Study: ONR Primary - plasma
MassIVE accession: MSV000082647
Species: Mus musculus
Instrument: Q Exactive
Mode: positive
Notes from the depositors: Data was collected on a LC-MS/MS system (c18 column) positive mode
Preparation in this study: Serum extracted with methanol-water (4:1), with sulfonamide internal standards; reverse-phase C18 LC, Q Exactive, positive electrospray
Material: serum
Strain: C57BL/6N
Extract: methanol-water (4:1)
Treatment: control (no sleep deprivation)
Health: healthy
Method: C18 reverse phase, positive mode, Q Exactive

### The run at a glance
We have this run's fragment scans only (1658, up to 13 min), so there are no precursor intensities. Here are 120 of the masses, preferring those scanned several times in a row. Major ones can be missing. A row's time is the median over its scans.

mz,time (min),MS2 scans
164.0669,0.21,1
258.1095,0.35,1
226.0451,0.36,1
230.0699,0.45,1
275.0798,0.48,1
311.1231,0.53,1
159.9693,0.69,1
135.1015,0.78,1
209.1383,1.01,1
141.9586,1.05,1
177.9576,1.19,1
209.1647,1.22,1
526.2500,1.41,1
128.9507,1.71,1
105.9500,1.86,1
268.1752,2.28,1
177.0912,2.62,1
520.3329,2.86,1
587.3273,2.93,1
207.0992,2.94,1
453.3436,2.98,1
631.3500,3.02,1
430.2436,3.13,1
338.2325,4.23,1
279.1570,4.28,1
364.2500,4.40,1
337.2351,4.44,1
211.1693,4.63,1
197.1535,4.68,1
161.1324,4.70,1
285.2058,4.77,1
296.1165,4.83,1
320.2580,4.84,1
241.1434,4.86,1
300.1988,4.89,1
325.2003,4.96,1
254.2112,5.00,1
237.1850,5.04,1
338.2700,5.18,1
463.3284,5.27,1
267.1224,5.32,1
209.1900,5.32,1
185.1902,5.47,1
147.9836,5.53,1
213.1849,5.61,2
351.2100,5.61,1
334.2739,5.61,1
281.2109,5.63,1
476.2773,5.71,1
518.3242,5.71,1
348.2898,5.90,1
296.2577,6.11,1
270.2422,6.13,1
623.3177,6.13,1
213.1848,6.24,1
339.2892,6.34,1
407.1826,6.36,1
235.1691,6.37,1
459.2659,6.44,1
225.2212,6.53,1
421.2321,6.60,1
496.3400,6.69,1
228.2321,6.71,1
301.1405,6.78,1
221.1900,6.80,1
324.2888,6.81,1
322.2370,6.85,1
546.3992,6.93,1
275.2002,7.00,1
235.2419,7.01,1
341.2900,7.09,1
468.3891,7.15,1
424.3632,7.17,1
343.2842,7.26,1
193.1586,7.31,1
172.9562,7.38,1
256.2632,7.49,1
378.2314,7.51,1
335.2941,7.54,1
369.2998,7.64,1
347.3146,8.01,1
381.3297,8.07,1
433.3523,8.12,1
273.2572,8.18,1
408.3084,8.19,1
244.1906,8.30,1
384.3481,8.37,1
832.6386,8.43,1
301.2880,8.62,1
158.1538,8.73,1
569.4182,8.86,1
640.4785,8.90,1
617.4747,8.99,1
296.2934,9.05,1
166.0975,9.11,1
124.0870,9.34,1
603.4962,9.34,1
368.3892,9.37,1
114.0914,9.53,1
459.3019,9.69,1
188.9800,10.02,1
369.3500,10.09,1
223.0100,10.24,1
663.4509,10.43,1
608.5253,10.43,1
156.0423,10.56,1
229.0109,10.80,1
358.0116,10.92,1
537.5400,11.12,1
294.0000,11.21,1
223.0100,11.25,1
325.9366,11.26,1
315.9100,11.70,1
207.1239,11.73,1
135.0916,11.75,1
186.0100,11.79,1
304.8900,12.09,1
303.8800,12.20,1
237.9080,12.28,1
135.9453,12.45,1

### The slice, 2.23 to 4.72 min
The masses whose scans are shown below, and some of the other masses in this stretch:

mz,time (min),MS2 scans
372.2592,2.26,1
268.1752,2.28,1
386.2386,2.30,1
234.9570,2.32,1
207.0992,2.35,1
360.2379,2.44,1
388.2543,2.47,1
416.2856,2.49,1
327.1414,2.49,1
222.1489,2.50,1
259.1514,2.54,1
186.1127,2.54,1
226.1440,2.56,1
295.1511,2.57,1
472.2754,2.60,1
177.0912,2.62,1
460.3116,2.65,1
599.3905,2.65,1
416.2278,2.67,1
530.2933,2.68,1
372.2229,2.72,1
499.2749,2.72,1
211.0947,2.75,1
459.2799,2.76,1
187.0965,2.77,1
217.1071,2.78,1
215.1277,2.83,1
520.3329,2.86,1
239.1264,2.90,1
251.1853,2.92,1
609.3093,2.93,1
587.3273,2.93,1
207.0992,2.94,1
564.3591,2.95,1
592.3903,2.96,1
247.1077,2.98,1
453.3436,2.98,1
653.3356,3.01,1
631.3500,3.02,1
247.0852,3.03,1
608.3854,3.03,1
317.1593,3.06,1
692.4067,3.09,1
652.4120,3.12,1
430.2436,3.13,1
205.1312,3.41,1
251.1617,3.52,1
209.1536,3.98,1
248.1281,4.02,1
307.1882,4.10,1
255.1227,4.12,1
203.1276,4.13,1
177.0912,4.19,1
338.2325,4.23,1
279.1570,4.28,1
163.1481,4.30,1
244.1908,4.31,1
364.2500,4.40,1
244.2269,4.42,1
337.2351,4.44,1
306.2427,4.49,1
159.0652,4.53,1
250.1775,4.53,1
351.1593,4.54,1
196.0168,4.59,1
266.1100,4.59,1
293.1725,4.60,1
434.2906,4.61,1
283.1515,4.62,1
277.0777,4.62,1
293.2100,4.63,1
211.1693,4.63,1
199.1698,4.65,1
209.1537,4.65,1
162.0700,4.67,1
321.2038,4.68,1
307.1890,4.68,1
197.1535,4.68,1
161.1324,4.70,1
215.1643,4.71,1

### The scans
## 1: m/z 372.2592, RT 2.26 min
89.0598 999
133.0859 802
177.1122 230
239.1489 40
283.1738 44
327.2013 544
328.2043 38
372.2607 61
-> Ion C16H38NO8+, likely [M+NH4]+ of C16H34O8; structure open. Estimated probability 0.95. Likely class: Organooxygen compounds.
Fragment ions: 89.0598: C4H9O2+ | 133.0859: C6H13O3+ | 177.1122: C8H17O4+ | 239.1489: C10H23O6+ | 327.2013: C14H31O8+ (loss of C2H7N) | 372.2607: precursor
Structure candidates for C16H34O8 [M+NH4]+, most likely first: CCOCCOCCOCCOCCOCCOCCOCCO: 0.20 | none of these: 0.80

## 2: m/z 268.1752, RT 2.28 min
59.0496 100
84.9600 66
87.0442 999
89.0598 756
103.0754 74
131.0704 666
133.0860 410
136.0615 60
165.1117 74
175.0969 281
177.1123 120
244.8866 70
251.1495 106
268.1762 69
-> Composition C11H26NO6+; not identified further. Estimated probability 0.98.
Fragment ions: 59.0496: C3H7O+ | 87.0442: C4H7O2+ | 89.0598: C4H9O2+ | 103.0754: C5H11O2+ | 131.0704: C6H11O3+ | 133.0860: C6H13O3+ | 165.1117: C7H17O4+ | 175.0969: C8H15O4+ | 177.1123: C8H17O4+ (loss of C3H9NO2) | 251.1495: C11H23O6+ (loss of NH3) | 268.1762: precursor

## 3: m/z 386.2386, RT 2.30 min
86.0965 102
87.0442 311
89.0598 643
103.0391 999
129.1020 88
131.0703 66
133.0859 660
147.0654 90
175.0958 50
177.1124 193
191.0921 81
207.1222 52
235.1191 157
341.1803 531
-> Ion C16H36NO9+, likely [M+NH4]+ of C16H32O9; structure open. Estimated probability 0.95.
Fragment ions: 87.0442: C4H7O2+ | 89.0598: C4H9O2+ | 103.0391: C4H7O3+ | 131.0703: C6H11O3+ | 133.0859: C6H13O3+ | 147.0654: C6H11O4+ | 175.0958: C8H15O4+ | 177.1124: C8H17O4+ | 191.0921: C8H15O5+ | 207.1222: C9H19O5+ | 341.1803: C14H29O9+ (loss of C2H7N)
Structure candidates for C16H32O9 [M+NH4]+, most likely first: CCOC(=O)COCCOCCOCCOCCOCCOCCO: 0.14 | none of these: 0.86

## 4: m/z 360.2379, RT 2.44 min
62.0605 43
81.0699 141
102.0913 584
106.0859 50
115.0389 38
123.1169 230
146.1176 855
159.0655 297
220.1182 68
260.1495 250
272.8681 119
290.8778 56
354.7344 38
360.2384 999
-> Ion C18H34NO6+, likely [M+H]+ of C18H33NO6; structure open. Estimated probability 0.97.
Fragment ions: 62.0605: C2H8NO+ | 81.0699: C6H9+ | 102.0913: C5H12NO+ | 106.0859: C4H12NO2+ | 115.0389: C5H7O3+ | 123.1169: C9H15+ | 146.1176: C7H16NO2+ | 159.0655: C7H11O4+ | 220.1182: C9H18NO5+ | 260.1495: C12H22NO5+ | 360.2384: precursor
Structure candidates for C18H33NO6 [M+H]+, most likely first: COC(=O)CCC(=O)OC1CC(C)(C)N(OCC(C)(C)O)C(C)(C)C1: 0.04 | CC(C)(O)CON1C(C)(C)CC(OC(=O)CCCC(=O)O)CC1(C)C: 0.03 | CC1(C)CC(O)CC(C)(C)N1CCOCCOC(=O)CCCC(=O)O (in silico): 0.03 | none of these: 0.90

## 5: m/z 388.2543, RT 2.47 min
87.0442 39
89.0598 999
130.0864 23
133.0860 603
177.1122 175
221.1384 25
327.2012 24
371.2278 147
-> C16H34O9, seen as [M+NH4]+; assigned to Octaethylene glycol, OCCOCCOCCOCCOCCOCCOCCOCCO. Estimated probability 0.90. Likely class: Organooxygen compounds.
Fragment ions: 89.0598: C4H9O2+ (*CCOCCO) | 133.0860: C6H13O3+ (*CCOCCOCCO) | 177.1122: C8H17O4+ (*CCOCCOCCOCCO) | 371.2278: C16H35O9+ (loss of NH3)
Structure candidates for C16H34O9 [M+NH4]+, most likely first: Octaethylene glycol, OCCOCCOCCOCCOCCOCCOCCOCCO: 0.90 | none of these: 0.10

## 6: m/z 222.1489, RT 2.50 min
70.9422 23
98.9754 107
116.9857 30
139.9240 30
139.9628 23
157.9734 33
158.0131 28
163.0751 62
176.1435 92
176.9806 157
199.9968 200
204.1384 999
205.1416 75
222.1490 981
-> Composition C13H20NO2+; not identified further. Estimated probability 0.93.
Fragment ions: 163.0751: C10H11O2+ (loss of C3H9N) | 176.1435: C12H18N+ (loss of CH2O2) | 204.1384: C13H18NO+ (loss of H2O) | 222.1490: precursor

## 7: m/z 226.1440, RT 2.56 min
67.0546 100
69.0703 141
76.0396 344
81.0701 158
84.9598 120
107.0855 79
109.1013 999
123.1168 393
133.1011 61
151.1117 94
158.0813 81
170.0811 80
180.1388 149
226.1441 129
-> Composition C12H20NO3+; not identified further. Estimated probability 1.00. Likely class: Carboxylic acids and derivatives.
Fragment ions: 67.0546: C5H7+ | 69.0703: C5H9+ | 76.0396: C2H6NO2+ | 81.0701: C6H9+ | 107.0855: C8H11+ | 109.1013: C8H13+ | 123.1168: C9H15+ | 133.1011: C10H13+ (loss of C2H7NO3) | 151.1117: C10H15O+ (loss of C2H5NO2) | 158.0813: C7H12NO3+ (loss of C5H8) | 170.0811: C8H12NO3+ (loss of C4H8) | 180.1388: C11H18NO+ (loss of CH2O2) | 226.1441: precursor

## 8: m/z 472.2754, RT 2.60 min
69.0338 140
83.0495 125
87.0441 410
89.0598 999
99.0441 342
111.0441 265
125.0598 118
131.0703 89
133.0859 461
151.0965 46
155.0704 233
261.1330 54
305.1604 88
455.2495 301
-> Ion C20H42NO11+, likely [M+NH4]+ of C20H38O11; structure open. Estimated probability 0.96.
Fragment ions: 69.0338: C4H5O+ | 83.0495: C5H7O+ | 87.0441: C4H7O2+ | 89.0598: C4H9O2+ | 99.0441: C5H7O2+ | 111.0441: C6H7O2+ | 125.0598: C7H9O2+ | 131.0703: C6H11O3+ | 133.0859: C6H13O3+ | 151.0965: C6H15O4+ | 155.0704: C8H11O3+ | 455.2495: C20H39O11+ (loss of NH3)
Structure candidates for C20H38O11 [M+NH4]+, most likely first: OCCOCCOCCOCCOC1COC2C(OCCOCCOCCO)COC12 (in silico): 0.12 | OCCOCCOCCOCCOC=COC=COCCOCCOCCOCCO (in silico): 0.03 | none of these: 0.85

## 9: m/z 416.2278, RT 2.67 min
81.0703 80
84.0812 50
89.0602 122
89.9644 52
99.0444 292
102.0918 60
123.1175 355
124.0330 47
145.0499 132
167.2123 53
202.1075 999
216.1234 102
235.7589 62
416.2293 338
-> Ion C20H34NO8+, likely [M+H]+ of C20H33NO8; structure open. Estimated probability 0.91.
Fragment ions: 81.0703: C6H9+ | 84.0812: C5H10N+ | 89.0602: C4H9O2+ | 99.0444: C5H7O2+ | 102.0918: C5H12NO+ | 123.1175: C9H15+ | 145.0499: C6H9O4+ | 202.1075: C9H16NO4+ | 216.1234: C10H18NO4+ | 416.2293: precursor
Structure candidates for C20H33NO8 [M+H]+, most likely first: COC(=O)CCC(=O)OC1CC(C)(C)N(CCOC(=O)CCC(=O)O)C(C)(C)C1 (in silico): 0.21 | none of these: 0.79

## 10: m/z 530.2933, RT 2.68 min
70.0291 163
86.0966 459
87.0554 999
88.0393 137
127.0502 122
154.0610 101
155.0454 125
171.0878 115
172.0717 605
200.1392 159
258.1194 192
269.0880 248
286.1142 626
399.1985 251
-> Ion C22H40N7O8+, likely [M+H]+ of C22H39N7O8; structure open. Estimated probability 1.00. Likely class: Polypeptides.
Fragment ions: 70.0291: C3H4NO+ | 86.0966: C5H12N+ | 87.0554: C3H7N2O+ | 88.0393: C3H6NO2+ | 127.0502: C5H7N2O2+ | 154.0610: C6H8N3O2+ | 155.0454: C6H7N2O3+ | 171.0878: C6H11N4O2+ | 172.0717: C6H10N3O3+ | 200.1392: C9H18N3O2+ | 269.0880: C10H13N4O5+ | 286.1142: C10H16N5O5+ | 399.1985: C16H27N6O6+

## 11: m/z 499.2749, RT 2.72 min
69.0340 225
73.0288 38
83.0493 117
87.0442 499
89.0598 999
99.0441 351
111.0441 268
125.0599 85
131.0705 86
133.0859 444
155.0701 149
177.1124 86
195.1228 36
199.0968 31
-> Composition C22H43O12+; not identified further. Estimated probability 0.99.
Fragment ions: 69.0340: C4H5O+ | 83.0493: C5H7O+ | 87.0442: C4H7O2+ | 89.0598: C4H9O2+ | 99.0441: C5H7O2+ | 111.0441: C6H7O2+ | 125.0599: C7H9O2+ | 131.0705: C6H11O3+ | 133.0859: C6H13O3+ | 155.0701: C8H11O3+ | 177.1124: C8H17O4+

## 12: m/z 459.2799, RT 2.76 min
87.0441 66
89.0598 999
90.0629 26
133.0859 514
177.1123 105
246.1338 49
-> C20H42O11, seen as [M+H]+; assigned to decaethylene glycol, OCCOCCOCCOCCOCCOCCOCCOCCOCCOCCO. Estimated probability 0.91. Likely class: Organooxygen compounds.
Fragment ions: 87.0441: C4H7O2+ | 89.0598: C4H9O2+ (*CCOCCO) | 133.0859: C6H13O3+ (*CCOCCOCCO) | 177.1123: C8H17O4+ (*CCOCCOCCOCCO)
Structure candidates for C20H42O11 [M+H]+, most likely first: decaethylene glycol, OCCOCCOCCOCCOCCOCCOCCOCCOCCOCCO: 0.91 | none of these: 0.09

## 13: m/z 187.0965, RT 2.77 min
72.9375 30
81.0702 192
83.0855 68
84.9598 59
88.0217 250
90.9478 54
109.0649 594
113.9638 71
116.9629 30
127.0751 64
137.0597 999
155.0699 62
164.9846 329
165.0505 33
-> Ion C9H15O4+, likely [M+H]+ of C9H14O4; structure open. Estimated probability 0.95.
Fragment ions: 81.0702: C6H9+ | 83.0855: C6H11+ | 109.0649: C7H9O+ (loss of C2H6O3) | 127.0751: C7H11O2+ (loss of C2H4O2) | 137.0597: C8H9O2+ | 155.0699: C8H11O3+ (loss of CH4O)

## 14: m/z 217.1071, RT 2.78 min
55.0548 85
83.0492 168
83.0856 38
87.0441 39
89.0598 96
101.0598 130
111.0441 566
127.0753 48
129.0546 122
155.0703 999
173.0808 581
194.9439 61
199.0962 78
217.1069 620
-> Composition C10H17O5+; not identified further. Estimated probability 0.99.
Fragment ions: 55.0548: C4H7+ | 83.0492: C5H7O+ | 89.0598: C4H9O2+ | 101.0598: C5H9O2+ | 111.0441: C6H7O2+ | 127.0753: C7H11O2+ (loss of C3H6O3) | 129.0546: C6H9O3+ (loss of C4H8O2) | 155.0703: C8H11O3+ (loss of C2H6O2) | 173.0808: C8H13O4+ (loss of C2H4O) | 199.0962: C10H15O4+ (loss of H2O) | 217.1069: precursor

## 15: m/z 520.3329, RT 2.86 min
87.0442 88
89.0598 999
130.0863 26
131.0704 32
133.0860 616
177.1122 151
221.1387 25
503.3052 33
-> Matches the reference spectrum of undecaethylene glycol. Formula C22H46O12, ion [M+NH4]+, structure OCCOCCOCCOCCOCCOCCOCCOCCOCCOCCOCCO. Belongs to Organic oxygen compounds > Organooxygen compounds.
Fragment ions: 87.0442: C4H7O2+ | 89.0598: C4H9O2+ (*CCOCCO) | 131.0704: C6H11O3+ | 133.0860: C6H13O3+ (*CCOCCOCCO) | 177.1122: C8H17O4+ (*CCOCCOCCOCCO) | 221.1387: C10H21O5+ (*CCOCCOCCOCCOCCO) | 503.3052: C22H47O12+ (loss of NH3)

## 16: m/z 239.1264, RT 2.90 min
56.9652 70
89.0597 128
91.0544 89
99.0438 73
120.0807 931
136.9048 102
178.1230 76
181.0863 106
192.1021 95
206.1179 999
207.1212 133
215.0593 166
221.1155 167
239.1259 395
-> Neutral losses: H2O to 221.1155. By mass alone: 120.0807 C8H10N+, 91.0544 C7H7+, 89.0597 C4H9O2+. Possible markers: 120.0807 (phenylalanine immonium).

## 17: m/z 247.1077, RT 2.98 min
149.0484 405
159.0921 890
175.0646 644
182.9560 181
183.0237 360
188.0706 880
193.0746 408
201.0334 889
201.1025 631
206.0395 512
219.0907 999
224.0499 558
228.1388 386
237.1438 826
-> Composition C13H15N2O3+; not identified further. This scan alone may not settle the call.

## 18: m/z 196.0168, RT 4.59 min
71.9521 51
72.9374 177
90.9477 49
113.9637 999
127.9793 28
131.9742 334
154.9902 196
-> Likely inorganic or metal-containing ion. Estimated probability 0.80.

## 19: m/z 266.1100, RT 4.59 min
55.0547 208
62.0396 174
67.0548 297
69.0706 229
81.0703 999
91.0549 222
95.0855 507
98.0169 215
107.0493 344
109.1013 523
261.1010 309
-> By mass alone: 107.0493 C7H7O+, 81.0703 C6H9+, 69.0706 C5H9+, 67.0548 C5H7+, 55.0547 C4H7+.

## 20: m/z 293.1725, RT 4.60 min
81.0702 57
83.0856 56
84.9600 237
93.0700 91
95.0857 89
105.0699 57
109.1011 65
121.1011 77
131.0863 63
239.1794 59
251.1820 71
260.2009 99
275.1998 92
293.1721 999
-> Tentative composition C15H26NaO4+. This scan alone may not settle the call.

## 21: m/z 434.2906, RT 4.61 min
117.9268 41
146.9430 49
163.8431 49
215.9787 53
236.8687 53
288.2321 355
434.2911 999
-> Tentative composition C25H40NO5+. Estimated probability 0.72.
Fragment ions: 288.2321: C19H30NO+ | 434.2911: precursor

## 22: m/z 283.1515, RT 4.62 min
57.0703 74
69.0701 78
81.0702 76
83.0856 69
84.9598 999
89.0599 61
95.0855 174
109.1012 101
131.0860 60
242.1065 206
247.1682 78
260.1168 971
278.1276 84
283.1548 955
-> By mass alone: 131.0860 C10H11+, 109.1012 C8H13+, 95.0855 C7H11+, 89.0599 C4H9O2+, 83.0856 C6H11+, 81.0702 C6H9+, 69.0701 C5H9+, 57.0703 C4H9+.

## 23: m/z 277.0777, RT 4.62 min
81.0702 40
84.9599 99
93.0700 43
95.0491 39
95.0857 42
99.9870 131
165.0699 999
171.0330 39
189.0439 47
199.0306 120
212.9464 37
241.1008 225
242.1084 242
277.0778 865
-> [M+H-H2O]+ of C19H15ClO; best candidate, uncertain: (2-Chlorophenyl)diphenylmethanol, OC(c1ccccc1)(c1ccccc1)c1ccccc1Cl. Estimated probability 0.65. Likely class: Triphenyl compounds.
Fragment ions: 93.0700: C7H9+ | 165.0699: C13H9+ | 199.0306: C13H8Cl+ (loss of C6H6) | 241.1008: C19H13+ (loss of HCl) | 242.1084: C19H14+• | 277.0778: precursor
Structure candidates for C19H15ClO [M+H-H2O]+, most likely first: (2-Chlorophenyl)diphenylmethanol, OC(c1ccccc1)(c1ccccc1)c1ccccc1Cl: 0.65 | (4-chlorophenyl)-diphenylmethanol, OC(c1ccccc1)(c1ccccc1)c1ccc(Cl)cc1: 0.03 | none of these: 0.32

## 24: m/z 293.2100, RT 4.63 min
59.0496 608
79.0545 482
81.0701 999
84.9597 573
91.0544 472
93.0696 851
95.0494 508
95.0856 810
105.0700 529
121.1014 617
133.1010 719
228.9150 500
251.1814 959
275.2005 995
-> Tentative composition C18H29O3+. Estimated probability 0.77.
Fragment ions: 59.0496: C3H7O+ | 79.0545: C6H7+ | 81.0701: C6H9+ | 91.0544: C7H7+ | 93.0696: C7H9+ | 95.0494: C6H7O+ | 95.0856: C7H11+ | 105.0700: C8H9+ | 121.1014: C9H13+ | 133.1010: C10H13+ | 275.2005: C18H27O2+ (loss of H2O)
Structure candidates for C18H28O3 [M+H]+, most likely first: 8-[3-oxo-2-[(E)-pent-2-enyl]cyclopenten-1-yl]octanoic acid, CCC=CCC1=C(CCCCCCCC(=O)O)CCC1=O: 0.13 | none of these: 0.87

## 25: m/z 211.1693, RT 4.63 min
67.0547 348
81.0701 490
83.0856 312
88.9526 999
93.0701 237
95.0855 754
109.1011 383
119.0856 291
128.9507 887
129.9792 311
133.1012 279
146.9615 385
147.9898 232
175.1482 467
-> Composition C13H23O2+; not identified further. This scan alone may not settle the call. Estimated probability 0.90.
Fragment ions: 67.0547: C5H7+ | 81.0701: C6H9+ | 83.0856: C6H11+ | 93.0701: C7H9+ | 95.0855: C7H11+ | 109.1011: C8H13+ | 133.1012: C10H13+ | 175.1482: C13H19+ (loss of 2 H2O)

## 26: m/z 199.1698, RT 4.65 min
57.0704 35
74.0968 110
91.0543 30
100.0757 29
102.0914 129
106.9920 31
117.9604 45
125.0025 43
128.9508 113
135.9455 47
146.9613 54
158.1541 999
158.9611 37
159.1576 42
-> Ion C12H23O2+, likely [M+H]+ of C12H22O2; structure open. Some main peaks are unassigned, so the spectrum may be mixed.

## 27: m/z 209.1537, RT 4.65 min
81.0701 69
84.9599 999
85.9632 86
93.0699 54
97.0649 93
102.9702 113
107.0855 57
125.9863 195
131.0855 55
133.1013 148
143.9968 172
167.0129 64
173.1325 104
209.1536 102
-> Composition C13H21O2+; not identified further. This scan alone may not settle the call. Some main peaks are unassigned, so the spectrum may be mixed.

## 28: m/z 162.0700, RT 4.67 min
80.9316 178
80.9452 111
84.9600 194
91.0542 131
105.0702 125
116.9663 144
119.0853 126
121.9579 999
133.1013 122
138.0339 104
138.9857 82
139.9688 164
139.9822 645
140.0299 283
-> Unassigned.

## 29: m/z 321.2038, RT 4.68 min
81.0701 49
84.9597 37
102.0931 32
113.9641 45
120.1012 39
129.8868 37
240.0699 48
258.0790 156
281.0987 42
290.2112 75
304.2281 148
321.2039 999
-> Composition C17H30NaO4+; not identified further. This ion alone may not settle the call.

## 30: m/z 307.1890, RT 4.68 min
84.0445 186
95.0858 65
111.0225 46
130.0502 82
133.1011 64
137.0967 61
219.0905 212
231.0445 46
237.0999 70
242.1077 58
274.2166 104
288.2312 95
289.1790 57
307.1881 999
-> Neutral losses: H2O to 289.1790. By mass alone: 137.0967 C9H13O+, 133.1011 C10H13+, 95.0858 C7H11+, 84.0445 C4H6NO+. Possible markers: 84.0445 (glutamate or glutamine fragment).

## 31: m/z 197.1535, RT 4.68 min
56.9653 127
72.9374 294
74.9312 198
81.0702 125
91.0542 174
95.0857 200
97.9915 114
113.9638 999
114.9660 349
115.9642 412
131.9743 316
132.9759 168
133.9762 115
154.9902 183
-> Tentative composition C12H21O2+. Some main peaks are unassigned, so the spectrum may be mixed.

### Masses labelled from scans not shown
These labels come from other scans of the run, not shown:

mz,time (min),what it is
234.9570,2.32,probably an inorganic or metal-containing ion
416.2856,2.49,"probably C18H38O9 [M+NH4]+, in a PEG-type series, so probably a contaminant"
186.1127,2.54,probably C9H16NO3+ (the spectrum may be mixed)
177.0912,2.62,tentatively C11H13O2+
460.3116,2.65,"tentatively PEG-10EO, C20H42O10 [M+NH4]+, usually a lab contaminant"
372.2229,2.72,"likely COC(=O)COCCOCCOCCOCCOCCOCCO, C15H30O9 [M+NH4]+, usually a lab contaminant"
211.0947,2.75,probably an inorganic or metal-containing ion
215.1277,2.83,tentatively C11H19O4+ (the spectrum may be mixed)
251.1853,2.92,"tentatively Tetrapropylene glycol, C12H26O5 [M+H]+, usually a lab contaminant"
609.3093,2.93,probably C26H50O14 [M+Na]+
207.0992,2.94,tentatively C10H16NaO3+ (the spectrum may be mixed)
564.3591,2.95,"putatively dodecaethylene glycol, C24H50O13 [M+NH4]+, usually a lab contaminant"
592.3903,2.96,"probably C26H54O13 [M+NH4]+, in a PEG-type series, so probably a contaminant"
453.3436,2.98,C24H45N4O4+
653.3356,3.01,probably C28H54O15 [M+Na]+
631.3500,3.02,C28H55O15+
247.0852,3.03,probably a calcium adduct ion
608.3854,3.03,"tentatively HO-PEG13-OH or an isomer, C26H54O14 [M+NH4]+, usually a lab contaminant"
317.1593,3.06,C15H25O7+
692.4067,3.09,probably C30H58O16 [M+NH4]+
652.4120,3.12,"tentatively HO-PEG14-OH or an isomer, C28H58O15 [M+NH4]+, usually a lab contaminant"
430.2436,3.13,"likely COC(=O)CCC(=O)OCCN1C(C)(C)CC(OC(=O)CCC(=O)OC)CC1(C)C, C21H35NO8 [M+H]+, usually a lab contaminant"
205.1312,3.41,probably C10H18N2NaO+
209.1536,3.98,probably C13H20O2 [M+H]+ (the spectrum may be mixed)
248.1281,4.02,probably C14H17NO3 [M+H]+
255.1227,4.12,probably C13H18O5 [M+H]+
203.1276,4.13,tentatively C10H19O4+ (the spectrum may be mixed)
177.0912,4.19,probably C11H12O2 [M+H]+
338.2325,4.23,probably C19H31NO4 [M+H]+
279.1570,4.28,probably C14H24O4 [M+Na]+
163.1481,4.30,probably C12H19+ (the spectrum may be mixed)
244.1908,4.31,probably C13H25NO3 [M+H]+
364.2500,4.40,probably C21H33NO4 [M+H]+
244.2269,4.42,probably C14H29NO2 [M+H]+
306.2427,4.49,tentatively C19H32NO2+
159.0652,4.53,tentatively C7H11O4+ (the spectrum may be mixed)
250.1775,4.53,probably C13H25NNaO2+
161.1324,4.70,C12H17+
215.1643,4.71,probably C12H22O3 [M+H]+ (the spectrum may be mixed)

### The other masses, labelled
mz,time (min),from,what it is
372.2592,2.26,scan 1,"probably C16H34O8 [M+NH4]+, in a PEG-type series, so probably a contaminant"
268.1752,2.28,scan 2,C11H26NO6+
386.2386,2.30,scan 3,probably C16H32O9 [M+NH4]+
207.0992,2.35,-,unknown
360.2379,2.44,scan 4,probably C18H33NO6 [M+H]+
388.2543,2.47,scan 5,"Octaethylene glycol, C16H34O9 [M+NH4]+, usually a lab contaminant"
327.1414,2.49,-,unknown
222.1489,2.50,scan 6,C13H20NO2+
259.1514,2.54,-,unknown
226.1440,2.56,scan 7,C12H20NO3+
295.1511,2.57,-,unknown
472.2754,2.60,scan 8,probably C20H38O11 [M+NH4]+
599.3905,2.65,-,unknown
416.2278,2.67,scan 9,probably C20H33NO8 [M+H]+
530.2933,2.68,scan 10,probably C22H39N7O8 [M+H]+
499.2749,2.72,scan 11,C22H43O12+
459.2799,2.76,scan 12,"decaethylene glycol, C20H42O11 [M+H]+, usually a lab contaminant"
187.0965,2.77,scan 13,probably C9H14O4 [M+H]+
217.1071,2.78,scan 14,C10H17O5+
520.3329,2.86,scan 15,"putatively undecaethylene glycol, C22H46O12 [M+NH4]+, usually a lab contaminant"
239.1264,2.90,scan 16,unknown
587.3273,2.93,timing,probably [M+H]+ of the molecule that gives 609.3093 (C26H50O14)
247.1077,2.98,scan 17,probably C13H15N2O3+
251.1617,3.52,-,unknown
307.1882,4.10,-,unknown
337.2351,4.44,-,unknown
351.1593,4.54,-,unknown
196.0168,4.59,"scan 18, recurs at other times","probably an inorganic or metal-containing ion (perhaps background, or a peak's tail)"
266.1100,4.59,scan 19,unknown
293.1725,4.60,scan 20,tentatively C15H26NaO4+
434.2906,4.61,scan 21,tentatively C25H40NO5+
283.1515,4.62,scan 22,unknown
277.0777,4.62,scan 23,"tentatively (2-Chlorophenyl)diphenylmethanol, C19H15ClO [M+H-H2O]+"
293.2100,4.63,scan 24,tentatively C18H29O3+
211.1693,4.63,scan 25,probably C13H23O2+
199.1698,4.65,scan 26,probably C12H22O2 [M+H]+ (the spectrum may be mixed)
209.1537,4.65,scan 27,probably C13H21O2+ (the spectrum may be mixed)
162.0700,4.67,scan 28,unknown
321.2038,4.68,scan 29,probably C17H30NaO4+
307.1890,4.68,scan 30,unknown
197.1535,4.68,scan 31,tentatively C12H21O2+ (the spectrum may be mixed)

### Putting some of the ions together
- At 2.93 min, 2 masses probably come from one molecule, C26H50O14: 609.3093 [M+Na]+ and 587.3273 [M+H]+.